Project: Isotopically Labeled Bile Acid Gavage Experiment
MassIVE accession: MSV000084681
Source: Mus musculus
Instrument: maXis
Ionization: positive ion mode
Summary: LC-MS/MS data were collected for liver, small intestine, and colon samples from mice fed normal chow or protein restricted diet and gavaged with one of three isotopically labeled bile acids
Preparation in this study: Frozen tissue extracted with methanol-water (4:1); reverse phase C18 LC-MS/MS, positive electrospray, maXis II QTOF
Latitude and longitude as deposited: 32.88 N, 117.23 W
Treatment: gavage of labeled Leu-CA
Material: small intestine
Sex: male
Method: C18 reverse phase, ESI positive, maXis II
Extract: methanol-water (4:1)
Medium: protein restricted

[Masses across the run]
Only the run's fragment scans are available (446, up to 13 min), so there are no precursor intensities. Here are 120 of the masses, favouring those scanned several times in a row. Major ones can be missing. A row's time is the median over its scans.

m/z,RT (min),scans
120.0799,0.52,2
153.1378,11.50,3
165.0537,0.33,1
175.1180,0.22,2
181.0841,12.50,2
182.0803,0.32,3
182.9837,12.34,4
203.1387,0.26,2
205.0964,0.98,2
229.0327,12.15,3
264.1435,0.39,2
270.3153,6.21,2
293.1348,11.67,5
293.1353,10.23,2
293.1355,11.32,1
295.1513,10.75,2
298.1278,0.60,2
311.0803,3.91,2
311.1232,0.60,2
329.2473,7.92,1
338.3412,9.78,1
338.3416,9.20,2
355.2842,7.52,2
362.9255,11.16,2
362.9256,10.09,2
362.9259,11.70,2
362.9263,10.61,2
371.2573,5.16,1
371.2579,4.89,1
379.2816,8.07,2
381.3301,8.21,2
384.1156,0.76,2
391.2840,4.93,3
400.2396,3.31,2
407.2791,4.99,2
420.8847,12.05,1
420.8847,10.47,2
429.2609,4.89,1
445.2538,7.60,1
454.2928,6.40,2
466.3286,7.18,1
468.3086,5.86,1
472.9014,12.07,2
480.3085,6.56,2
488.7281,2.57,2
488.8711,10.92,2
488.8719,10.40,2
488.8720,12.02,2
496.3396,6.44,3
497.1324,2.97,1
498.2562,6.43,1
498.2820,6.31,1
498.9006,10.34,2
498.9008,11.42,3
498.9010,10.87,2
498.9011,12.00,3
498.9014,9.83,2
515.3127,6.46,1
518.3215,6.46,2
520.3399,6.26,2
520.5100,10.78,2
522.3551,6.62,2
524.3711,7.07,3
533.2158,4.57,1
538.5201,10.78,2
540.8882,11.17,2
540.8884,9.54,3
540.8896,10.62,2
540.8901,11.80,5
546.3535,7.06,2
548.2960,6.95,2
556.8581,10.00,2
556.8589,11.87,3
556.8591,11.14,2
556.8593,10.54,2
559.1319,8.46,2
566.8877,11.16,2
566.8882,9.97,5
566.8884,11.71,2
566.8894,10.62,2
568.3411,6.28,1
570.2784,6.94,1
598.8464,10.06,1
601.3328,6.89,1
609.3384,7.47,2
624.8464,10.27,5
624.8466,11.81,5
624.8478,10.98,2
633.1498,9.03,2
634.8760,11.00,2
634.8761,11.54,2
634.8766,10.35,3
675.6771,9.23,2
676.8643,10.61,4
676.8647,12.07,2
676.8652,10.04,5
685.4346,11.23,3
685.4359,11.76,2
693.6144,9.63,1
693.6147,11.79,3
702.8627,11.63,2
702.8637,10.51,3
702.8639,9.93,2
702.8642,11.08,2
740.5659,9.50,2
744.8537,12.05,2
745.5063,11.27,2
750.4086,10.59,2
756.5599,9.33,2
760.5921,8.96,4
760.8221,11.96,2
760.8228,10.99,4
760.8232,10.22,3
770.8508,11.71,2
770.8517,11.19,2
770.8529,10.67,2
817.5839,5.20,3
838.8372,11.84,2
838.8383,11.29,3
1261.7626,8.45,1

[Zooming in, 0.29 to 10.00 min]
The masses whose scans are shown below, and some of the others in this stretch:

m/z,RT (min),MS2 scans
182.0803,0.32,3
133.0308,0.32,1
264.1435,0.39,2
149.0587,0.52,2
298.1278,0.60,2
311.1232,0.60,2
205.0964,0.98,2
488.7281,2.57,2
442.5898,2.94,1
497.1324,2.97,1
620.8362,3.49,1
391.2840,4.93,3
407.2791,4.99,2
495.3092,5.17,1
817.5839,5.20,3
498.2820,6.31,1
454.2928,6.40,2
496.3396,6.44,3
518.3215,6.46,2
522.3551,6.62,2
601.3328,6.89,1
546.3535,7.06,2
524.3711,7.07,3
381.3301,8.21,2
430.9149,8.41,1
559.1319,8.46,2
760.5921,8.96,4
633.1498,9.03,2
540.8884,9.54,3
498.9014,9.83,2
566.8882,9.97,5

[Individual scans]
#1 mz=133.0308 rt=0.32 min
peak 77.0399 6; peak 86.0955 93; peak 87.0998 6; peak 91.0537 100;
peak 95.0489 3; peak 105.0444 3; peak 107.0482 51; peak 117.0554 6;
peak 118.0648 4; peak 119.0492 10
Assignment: No confident formula. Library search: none.

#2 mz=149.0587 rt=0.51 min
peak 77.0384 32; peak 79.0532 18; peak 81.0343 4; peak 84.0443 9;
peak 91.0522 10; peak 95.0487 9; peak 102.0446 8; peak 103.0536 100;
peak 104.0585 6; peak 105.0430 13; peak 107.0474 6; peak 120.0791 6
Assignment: Likely formula C9H8O2 ([M+H]+, ion C9H9O2+). Confidence 0.90.
Peak formulas, by exact mass: 77.0384 C6H5+ (loss of C3H4O2) | 79.0532 C6H7+ (loss of C3H2O2) | 95.0487 C6H7O+ (loss of C3H2O) | 103.0536 C8H7+ (loss of CH2O2)

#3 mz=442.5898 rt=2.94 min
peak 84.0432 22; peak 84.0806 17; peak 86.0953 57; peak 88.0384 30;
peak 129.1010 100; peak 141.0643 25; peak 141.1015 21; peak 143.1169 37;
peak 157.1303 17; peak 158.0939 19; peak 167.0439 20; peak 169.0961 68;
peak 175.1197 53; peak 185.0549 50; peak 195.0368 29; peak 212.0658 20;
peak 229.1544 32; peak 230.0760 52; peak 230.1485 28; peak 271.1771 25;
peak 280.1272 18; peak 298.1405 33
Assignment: Small ions: 141.0643 C6H9N2O2+, 88.0384 C3H6NO2+, 86.0953 C5H12N+, 84.0806 C5H10N+, 84.0432 C4H6NO+. Commonly read as 86.0953 (leucine or isoleucine immonium), 84.0806 (lysine or pipecolate immonium), 84.0432 (glutamate or glutamine fragment), though other structures fit. No confident formula. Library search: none.

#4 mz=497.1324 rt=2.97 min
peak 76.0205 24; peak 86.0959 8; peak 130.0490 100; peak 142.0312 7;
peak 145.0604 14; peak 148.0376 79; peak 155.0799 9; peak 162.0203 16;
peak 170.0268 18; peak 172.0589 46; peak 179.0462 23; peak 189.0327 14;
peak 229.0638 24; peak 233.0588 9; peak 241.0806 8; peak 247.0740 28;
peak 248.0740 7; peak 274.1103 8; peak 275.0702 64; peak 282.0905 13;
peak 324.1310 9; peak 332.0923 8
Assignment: Likely formula C20H24N4O9S ([M+H]+, ion C20H25N4O9S+). Confidence 0.78.
Peak formulas, by exact mass: 76.0205 C2H6NS+ | 86.0959 C5H12N+ | 130.0490 C5H8NO3+ | 142.0312 C6H8NOS+ | 145.0604 C5H9N2O3+ | 148.0376 C8H6NO2+ | 155.0799 C7H11N2O2+ | 170.0268 C7H8NO2S+ | 172.0589 C7H10NO4+ | 241.0806 C10H13N2O5+ | 324.1310 C18H18N3O3+ | 332.0923 C17H18NO4S+
Chance of each structure for C20H24N4O9S [M+H]+: CC(=O)NC(CCC(=O)NC(CSC(=O)c1ccccc1NC=O)C(=O)NCC(=O)O)C(=O)O (in silico): 10% | not listed: 90%

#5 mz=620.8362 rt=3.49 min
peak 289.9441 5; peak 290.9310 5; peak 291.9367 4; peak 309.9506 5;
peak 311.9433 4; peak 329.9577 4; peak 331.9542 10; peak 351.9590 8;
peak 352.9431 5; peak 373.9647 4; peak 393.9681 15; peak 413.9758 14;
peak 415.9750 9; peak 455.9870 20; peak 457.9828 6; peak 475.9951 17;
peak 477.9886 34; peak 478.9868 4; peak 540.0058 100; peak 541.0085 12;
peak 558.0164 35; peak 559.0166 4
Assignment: Likely inorganic or metal-containing ion. A better scan would help confirm this. Confidence 0.78.

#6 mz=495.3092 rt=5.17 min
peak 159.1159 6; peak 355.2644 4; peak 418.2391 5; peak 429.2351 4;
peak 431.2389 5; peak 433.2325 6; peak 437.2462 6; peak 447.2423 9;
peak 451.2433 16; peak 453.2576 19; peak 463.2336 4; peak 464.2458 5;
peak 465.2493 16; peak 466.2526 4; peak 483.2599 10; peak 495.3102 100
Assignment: Losses from the precursor: C3H6 to 453.2576. Small ions: 159.1159 C12H15+. No confident formula. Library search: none.

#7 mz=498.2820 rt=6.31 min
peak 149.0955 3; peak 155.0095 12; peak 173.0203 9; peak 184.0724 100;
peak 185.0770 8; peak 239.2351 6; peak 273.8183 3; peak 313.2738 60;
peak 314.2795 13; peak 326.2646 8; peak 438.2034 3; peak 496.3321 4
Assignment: Tentatively the lipid LPS 16:0 (C22H44NO9P, [M+H]+). Confidence 0.68.
Peak formulas, by exact mass: 155.0095 C3H8O5P+ | 173.0203 C3H10O6P+ | 184.0724 C5H15NO4P+ | 239.2351 C16H31O+ | 313.2738 C19H37O3+

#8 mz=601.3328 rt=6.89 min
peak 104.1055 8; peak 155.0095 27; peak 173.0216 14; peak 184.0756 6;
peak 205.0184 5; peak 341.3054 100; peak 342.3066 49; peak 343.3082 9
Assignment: Ion formula C27H54O12P+; adduct and structure open. A better scan would help confirm this.

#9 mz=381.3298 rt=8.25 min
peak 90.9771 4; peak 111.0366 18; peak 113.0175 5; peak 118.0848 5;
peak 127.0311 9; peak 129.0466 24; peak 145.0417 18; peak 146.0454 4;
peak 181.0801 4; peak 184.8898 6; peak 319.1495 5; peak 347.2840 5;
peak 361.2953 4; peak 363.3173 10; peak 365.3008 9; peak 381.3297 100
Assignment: Losses from the precursor: H2O to 363.3173. Small ions: 118.0848 C5H12NO2+. No confident formula. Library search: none.

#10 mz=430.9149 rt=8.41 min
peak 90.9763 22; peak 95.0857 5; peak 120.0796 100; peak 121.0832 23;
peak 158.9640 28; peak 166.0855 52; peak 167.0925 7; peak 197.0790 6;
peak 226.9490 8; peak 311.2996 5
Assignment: Likely salt cluster ion. Confidence 0.80.

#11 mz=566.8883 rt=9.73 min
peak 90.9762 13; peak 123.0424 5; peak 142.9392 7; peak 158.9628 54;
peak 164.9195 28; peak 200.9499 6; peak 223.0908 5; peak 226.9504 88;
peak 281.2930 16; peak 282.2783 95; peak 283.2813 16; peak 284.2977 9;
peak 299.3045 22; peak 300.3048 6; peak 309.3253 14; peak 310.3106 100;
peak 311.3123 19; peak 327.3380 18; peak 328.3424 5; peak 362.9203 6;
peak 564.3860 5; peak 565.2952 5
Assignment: Likely salt cluster ion. Confidence 0.82.

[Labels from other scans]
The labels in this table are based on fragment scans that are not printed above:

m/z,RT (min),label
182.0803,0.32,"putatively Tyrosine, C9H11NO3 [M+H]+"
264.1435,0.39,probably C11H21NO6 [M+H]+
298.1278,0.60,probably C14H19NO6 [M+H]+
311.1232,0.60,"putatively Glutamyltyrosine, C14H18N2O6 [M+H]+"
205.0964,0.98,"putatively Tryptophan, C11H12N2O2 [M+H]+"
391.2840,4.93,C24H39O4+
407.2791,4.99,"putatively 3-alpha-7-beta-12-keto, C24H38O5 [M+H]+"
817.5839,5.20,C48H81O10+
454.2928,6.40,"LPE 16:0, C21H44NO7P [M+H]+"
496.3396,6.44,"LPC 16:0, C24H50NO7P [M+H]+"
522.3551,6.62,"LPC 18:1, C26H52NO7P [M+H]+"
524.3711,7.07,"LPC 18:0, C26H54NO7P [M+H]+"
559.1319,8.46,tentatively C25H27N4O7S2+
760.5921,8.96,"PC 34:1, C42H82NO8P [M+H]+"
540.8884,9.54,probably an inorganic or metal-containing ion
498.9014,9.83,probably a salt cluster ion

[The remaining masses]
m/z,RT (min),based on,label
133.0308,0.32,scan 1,unknown
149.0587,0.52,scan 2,probably C9H8O2 [M+H]+
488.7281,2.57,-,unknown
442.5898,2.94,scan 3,unknown
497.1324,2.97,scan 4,probably C20H24N4O9S [M+H]+
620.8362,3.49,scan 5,probably an inorganic or metal-containing ion
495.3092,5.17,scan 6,unknown
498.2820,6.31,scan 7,"tentatively LPS 16:0, C22H44NO9P [M+H]+"
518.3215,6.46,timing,probably [M+Na]+ of the molecule that gives 496.3396 (LPC 16:0)
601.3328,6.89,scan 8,probably C27H54O12P+
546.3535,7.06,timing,probably [M+Na]+ of the molecule that gives 524.3711 (LPC 18:0)
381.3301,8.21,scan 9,unknown
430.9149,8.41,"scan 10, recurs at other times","probably a salt cluster ion (perhaps background, or a peak's tail)"
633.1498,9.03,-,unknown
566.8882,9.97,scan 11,probably a salt cluster ion

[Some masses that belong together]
- At 6.44 min, 2 masses probably come from one molecule, LPC 16:0 (C24H50NO7P): 496.3396 [M+H]+ and 518.3215 [M+Na]+.
- At 7.07 min, 2 masses probably come from one molecule, LPC 18:0 (C26H54NO7P): 524.3711 [M+H]+ and 546.3535 [M+Na]+.